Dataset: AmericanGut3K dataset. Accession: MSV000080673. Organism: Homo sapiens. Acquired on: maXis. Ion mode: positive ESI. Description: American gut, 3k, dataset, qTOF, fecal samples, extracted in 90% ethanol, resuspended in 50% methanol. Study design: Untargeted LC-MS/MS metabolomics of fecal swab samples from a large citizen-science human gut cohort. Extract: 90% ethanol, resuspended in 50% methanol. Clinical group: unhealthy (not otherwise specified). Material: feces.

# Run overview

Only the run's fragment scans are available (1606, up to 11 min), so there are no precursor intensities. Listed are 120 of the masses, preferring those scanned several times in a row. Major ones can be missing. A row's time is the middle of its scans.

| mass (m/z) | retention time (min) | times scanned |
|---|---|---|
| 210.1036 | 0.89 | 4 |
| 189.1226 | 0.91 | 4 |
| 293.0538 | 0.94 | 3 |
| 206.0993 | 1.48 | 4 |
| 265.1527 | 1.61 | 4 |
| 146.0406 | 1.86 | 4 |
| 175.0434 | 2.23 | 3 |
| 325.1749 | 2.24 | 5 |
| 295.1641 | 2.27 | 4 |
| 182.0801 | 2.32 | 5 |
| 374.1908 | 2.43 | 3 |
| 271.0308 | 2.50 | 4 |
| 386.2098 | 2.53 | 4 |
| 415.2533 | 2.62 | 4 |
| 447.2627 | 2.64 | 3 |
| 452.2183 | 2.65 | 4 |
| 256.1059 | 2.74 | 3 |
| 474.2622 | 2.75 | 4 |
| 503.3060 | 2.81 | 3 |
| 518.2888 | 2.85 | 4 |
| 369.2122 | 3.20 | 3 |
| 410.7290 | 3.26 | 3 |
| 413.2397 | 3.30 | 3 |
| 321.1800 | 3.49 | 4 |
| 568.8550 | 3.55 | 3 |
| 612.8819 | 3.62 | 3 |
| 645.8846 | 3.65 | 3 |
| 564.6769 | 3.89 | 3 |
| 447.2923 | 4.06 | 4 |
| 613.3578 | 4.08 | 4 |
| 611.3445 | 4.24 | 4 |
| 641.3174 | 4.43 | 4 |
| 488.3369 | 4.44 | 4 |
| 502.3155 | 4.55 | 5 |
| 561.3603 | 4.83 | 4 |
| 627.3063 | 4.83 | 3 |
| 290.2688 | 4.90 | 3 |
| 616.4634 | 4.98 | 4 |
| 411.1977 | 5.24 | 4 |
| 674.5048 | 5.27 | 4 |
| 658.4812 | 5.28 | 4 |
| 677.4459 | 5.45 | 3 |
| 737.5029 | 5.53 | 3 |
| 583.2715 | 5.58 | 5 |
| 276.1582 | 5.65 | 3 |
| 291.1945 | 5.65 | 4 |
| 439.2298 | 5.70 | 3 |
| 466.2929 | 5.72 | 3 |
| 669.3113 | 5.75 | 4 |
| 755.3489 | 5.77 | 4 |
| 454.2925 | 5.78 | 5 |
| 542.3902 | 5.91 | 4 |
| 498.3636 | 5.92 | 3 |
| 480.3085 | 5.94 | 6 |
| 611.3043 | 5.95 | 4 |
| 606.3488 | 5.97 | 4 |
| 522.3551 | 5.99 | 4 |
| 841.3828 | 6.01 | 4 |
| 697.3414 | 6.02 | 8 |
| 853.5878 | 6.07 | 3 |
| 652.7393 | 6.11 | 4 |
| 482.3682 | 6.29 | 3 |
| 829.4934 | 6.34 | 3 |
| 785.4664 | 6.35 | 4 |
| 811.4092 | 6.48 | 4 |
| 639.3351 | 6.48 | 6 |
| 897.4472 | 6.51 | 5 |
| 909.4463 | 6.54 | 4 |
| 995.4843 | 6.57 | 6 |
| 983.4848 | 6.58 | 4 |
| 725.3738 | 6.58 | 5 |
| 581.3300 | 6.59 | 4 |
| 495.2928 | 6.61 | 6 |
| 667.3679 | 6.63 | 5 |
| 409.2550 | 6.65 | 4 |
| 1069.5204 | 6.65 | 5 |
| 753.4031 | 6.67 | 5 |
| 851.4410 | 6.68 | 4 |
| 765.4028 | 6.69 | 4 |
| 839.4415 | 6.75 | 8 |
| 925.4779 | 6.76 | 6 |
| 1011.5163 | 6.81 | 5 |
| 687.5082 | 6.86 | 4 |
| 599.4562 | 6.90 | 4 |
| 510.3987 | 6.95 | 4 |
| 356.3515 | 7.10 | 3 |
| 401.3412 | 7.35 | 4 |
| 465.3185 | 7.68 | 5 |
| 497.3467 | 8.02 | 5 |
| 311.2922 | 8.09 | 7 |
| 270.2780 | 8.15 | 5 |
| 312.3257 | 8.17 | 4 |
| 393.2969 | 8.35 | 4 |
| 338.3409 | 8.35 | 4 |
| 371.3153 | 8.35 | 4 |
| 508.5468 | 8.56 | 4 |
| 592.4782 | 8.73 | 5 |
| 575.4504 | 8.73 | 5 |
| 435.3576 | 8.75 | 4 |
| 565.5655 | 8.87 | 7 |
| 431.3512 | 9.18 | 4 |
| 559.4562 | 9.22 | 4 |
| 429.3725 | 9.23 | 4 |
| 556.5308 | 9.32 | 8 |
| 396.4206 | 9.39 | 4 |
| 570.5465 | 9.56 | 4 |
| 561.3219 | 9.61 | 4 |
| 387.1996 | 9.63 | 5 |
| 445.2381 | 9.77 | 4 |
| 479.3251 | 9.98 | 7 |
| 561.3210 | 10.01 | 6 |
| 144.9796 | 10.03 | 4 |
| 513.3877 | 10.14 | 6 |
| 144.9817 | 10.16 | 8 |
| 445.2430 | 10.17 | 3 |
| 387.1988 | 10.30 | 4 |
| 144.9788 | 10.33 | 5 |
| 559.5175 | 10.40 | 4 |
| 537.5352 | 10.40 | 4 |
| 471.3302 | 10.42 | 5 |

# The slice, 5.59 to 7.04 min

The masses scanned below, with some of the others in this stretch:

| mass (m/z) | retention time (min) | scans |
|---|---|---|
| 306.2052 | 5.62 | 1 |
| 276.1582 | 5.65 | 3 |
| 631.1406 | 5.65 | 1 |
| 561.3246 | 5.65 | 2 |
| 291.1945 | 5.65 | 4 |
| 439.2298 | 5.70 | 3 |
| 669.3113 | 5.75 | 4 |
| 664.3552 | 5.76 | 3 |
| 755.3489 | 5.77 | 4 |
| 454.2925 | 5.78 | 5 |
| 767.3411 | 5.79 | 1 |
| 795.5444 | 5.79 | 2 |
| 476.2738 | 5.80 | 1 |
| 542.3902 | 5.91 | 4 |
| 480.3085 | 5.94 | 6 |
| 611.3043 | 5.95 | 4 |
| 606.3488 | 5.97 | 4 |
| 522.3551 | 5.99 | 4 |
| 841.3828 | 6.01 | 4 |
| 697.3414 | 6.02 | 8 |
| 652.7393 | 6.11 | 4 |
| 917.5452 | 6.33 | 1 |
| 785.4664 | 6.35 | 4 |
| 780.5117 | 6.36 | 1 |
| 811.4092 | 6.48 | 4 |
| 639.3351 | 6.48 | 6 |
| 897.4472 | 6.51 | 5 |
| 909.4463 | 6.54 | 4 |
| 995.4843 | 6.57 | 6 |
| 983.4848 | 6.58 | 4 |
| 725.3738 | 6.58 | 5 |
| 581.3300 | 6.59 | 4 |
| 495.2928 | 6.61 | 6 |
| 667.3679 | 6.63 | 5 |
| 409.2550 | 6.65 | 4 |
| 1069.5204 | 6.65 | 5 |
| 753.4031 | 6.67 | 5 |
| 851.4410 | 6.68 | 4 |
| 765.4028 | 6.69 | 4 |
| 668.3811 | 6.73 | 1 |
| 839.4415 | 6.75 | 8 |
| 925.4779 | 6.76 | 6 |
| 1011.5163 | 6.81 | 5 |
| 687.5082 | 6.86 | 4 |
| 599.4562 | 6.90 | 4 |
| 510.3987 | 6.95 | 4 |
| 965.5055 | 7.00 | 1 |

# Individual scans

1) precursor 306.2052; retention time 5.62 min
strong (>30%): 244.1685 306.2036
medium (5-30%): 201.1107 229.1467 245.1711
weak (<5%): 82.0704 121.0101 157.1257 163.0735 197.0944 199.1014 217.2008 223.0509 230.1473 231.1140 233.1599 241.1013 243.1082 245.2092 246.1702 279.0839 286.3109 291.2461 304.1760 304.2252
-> C18H28NO3+; most likely C18H27NO3 as [M+H]+. No structure assigned. This scan alone may not settle the call. Estimated probability 0.86.
Possible structures for C18H27NO3 [M+H]+ (probability): Droxypropine, CCC(=O)C1(c2ccccc2)CCN(CCOCCO)CC1 0.38 | other 0.62
Peak formulas, by exact mass: 229.1467 C15H19NO+• | 244.1685 C16H22NO+ (C2H6O2 lost) | 306.2036 C18H28NO3+ (precursor)

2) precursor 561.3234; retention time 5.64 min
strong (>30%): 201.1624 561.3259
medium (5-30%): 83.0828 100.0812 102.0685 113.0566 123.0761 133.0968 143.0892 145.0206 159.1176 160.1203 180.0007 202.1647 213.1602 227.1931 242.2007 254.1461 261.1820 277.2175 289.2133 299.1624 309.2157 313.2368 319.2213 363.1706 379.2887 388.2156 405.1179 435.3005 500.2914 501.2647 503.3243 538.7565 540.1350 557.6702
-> Tentative composition C26H50NaO11+. This scan alone may not settle the call.

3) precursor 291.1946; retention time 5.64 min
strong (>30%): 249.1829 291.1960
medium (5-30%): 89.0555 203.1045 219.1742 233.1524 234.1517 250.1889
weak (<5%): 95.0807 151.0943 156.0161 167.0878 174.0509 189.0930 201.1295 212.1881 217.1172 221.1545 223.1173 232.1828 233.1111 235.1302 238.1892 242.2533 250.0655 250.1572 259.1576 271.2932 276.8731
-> Ion formula C18H27O3+; adduct and structure open. This scan alone may not settle the call. Estimated probability 0.98.
Possible structures for C18H26O3 [M+H]+ (probability): Octinoxate, CCCCC(CC)COC(=O)C=Cc1ccc(OC)cc1 0.23 | COc1cc(C)c(OC(C)=O)c2c1C(C)CCC2C(C)C 0.03 | other 0.74
Peak formulas, by exact mass: 219.1742 C15H23O+ (C3H4O2 lost) | 233.1524 C15H21O2+ (C3H6O lost) | 249.1829 C16H25O2+ (C2H2O lost) | 291.1960 C18H27O3+ (precursor)

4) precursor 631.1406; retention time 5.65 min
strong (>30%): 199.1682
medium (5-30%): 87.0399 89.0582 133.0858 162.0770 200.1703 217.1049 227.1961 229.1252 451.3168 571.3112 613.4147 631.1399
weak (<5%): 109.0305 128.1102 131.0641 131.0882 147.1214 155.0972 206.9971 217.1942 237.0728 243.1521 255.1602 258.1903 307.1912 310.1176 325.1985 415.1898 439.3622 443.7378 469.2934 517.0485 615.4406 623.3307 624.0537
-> Ion formula C31H28NaO13+; adduct and structure open. Another ion of the same compound would help confirm this.

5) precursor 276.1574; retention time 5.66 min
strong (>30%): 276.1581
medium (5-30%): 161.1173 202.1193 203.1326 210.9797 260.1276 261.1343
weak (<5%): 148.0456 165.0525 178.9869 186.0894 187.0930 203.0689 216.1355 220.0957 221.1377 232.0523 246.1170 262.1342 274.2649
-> Tentative composition C16H22NO3+. This scan alone may not settle the call.

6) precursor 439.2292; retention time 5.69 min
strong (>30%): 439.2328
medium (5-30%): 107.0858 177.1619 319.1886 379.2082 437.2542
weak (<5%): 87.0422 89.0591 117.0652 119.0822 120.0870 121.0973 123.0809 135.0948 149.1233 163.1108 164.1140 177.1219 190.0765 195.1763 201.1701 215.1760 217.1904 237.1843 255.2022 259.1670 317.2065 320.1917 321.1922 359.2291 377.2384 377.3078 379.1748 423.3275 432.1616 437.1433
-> Losses from the precursor: C2H4O2 to 379.2082, C6H12O6 to 259.1670. By mass alone: 123.0809 C8H11O+, 117.0652 C4H9N2O2+, 107.0858 C8H11+, 89.0591 C4H9O2+. Commonly read as 89.0591 (polyethylene glycol unit), though other structures fit.

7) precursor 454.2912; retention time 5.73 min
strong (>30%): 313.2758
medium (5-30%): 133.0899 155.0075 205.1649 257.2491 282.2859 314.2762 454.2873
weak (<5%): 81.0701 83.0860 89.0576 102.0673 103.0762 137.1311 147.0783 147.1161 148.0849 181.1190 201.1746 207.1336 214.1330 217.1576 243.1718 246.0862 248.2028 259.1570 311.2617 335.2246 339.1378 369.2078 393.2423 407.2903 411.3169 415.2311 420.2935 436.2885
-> lysophosphatidylethanolamine; LPE 16:0; C21H44NO7P; [M+H]+.

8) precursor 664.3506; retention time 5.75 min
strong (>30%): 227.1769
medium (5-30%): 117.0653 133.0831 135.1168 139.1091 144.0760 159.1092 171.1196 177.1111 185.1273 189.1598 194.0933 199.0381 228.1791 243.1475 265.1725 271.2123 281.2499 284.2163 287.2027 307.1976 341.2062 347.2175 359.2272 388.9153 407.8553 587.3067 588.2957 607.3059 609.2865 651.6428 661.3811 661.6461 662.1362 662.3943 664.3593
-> Tentative composition C31H54NO14+. Another ion of the same compound would help confirm this. Some main peaks are unassigned, so the spectrum may be mixed.

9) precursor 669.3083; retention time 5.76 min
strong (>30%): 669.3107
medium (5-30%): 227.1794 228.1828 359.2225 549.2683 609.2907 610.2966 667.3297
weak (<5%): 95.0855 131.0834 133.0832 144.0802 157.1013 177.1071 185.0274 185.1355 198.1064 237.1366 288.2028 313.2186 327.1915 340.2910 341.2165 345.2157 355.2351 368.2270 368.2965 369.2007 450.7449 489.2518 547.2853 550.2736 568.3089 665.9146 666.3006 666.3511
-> Tentative composition C31H50NaO14+. Estimated probability 0.71.
Peak formulas, by exact mass: 95.0855 C7H11+ | 157.1013 C12H13+ | 227.1794 C17H23+ | 327.1915 C19H28NaO3+ | 341.2165 C15H33O8+ | 359.2225 C22H31O4+ | 369.2007 C21H30NaO4+ | 489.2518 C20H41O13+ (C11H9NaO lost) | 547.2853 C28H44NaO9+ (C3H6O5 lost) | 669.3107 C31H50NaO14+ (precursor)

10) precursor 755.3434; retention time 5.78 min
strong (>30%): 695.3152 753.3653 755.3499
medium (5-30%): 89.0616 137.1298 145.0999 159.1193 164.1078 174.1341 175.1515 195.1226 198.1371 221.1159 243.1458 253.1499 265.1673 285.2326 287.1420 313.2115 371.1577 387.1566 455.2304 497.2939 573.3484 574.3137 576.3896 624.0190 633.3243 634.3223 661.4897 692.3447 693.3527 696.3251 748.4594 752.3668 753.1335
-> Tentative composition C35H56NaO16+. Another ion of the same compound would help confirm this.

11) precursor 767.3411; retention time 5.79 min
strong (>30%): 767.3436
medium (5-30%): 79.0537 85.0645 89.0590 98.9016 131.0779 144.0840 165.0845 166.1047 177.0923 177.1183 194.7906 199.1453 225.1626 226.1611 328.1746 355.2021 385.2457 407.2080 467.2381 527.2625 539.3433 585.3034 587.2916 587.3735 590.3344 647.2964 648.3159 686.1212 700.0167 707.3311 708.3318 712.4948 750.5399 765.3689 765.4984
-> Tentative composition C36H56NaO16+. This scan alone may not settle the call.

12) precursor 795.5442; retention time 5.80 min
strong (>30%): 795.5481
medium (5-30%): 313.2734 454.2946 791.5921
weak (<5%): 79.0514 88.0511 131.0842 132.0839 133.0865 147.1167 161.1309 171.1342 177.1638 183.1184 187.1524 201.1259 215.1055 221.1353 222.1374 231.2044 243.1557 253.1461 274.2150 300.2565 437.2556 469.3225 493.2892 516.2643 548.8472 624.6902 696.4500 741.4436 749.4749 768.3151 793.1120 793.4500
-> Tentative composition C39H80NaO14+. Another ion of the same compound would help confirm this.

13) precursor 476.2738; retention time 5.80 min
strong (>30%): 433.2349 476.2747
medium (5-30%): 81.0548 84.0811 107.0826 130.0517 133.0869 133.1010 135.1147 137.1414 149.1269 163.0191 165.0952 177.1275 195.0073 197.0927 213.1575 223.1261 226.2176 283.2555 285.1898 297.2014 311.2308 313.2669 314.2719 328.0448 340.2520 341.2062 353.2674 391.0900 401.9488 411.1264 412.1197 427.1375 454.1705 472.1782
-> Comes out with scan 7, and the two masses fit one molecule, C21H44NO7P, as [M+H]+ there and [M+Na]+ here. So this ion is probably C21H44NNaO7P+.

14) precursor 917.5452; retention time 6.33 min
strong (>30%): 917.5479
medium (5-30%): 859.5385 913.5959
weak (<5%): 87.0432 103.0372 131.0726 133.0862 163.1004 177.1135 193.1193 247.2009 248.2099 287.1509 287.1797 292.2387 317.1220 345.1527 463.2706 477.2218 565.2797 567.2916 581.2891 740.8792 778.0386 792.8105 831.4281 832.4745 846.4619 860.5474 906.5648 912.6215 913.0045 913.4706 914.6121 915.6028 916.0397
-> By mass alone: 133.0862 C6H13O3+, 87.0432 C4H7O2+.

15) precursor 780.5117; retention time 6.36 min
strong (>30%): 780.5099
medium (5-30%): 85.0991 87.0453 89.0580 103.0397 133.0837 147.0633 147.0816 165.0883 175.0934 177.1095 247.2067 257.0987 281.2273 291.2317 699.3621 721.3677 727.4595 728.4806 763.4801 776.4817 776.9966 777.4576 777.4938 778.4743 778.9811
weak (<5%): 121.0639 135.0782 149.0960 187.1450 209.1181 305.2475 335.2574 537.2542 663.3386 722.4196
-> Tentative composition C39H74NO14+.

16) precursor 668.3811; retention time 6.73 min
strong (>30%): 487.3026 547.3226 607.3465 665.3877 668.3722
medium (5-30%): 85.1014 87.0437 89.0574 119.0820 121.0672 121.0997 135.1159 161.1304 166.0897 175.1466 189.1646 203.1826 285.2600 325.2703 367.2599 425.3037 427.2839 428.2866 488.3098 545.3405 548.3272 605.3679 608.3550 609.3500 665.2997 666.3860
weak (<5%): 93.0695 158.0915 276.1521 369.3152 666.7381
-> By mass alone: 158.0915 C6H12N3O2+, 135.1159 C10H15+, 93.0695 C7H9+, 87.0437 C4H7O2+, 85.1014 C6H13+.

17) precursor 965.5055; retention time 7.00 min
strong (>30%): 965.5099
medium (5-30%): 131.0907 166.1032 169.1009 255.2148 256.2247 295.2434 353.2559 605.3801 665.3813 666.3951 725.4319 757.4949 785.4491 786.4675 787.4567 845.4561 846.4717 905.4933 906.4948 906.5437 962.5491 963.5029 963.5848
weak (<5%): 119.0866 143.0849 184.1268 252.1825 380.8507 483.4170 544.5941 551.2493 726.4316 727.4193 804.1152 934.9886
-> Tentative composition C48H78NaO18+.

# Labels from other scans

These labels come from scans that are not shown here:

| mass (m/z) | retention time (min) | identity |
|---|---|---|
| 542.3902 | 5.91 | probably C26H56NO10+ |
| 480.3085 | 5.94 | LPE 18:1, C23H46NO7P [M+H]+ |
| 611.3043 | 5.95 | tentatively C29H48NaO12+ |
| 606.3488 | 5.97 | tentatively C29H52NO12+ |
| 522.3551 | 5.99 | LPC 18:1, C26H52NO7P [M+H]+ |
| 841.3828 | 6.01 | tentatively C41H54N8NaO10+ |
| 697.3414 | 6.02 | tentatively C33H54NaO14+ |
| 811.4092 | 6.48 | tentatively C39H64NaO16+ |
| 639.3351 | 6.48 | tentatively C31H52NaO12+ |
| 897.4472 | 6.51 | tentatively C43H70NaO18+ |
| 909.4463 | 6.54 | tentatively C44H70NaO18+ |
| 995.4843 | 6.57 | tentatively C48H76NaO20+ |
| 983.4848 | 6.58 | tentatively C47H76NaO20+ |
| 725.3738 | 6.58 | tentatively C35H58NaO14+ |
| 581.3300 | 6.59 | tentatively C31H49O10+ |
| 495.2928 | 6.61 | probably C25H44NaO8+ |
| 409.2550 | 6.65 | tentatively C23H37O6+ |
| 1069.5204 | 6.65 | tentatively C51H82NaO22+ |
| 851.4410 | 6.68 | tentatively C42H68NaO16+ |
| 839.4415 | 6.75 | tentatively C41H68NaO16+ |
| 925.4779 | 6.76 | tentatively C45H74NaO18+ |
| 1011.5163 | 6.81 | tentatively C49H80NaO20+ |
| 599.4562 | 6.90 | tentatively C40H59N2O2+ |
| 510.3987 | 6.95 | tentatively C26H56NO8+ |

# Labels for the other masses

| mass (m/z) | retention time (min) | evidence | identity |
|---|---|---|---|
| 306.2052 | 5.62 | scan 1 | probably C18H27NO3 [M+H]+ |
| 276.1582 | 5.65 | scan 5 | tentatively C16H22NO3+ |
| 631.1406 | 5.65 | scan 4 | probably C31H28NaO13+ |
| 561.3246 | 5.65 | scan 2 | tentatively C26H50NaO11+ |
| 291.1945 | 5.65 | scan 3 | probably C18H27O3+ |
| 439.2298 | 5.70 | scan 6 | no label |
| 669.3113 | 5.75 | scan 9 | tentatively C31H50NaO14+ |
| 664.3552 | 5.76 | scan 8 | tentatively C31H54NO14+ (the spectrum may be mixed) |
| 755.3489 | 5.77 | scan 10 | tentatively C35H56NaO16+ |
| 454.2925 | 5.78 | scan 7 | LPE 16:0, C21H44NO7P [M+H]+ |
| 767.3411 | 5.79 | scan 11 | tentatively C36H56NaO16+ |
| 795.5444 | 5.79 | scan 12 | tentatively C39H80NaO14+ |
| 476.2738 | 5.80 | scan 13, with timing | probably [M+Na]+ of the molecule that gives 454.2925 (LPE 16:0) |
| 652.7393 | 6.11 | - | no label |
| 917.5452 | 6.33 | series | likely a PEG-type polymer or detergent, one of a series 44.026 Da apart in neutral mass |
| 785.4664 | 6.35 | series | likely a PEG-type polymer or detergent, one of a series 44.026 Da apart in neutral mass |
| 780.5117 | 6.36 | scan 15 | tentatively C39H74NO14+ |
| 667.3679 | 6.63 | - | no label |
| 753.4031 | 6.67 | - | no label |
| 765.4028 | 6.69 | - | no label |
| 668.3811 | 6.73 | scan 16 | no label |
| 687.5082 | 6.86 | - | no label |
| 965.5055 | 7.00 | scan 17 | tentatively C48H78NaO18+ |

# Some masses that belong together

- At 5.78 min, 2 masses probably come from one molecule, LPE 16:0 (C21H44NO7P): 454.2925 [M+H]+ and 476.2738 [M+Na]+.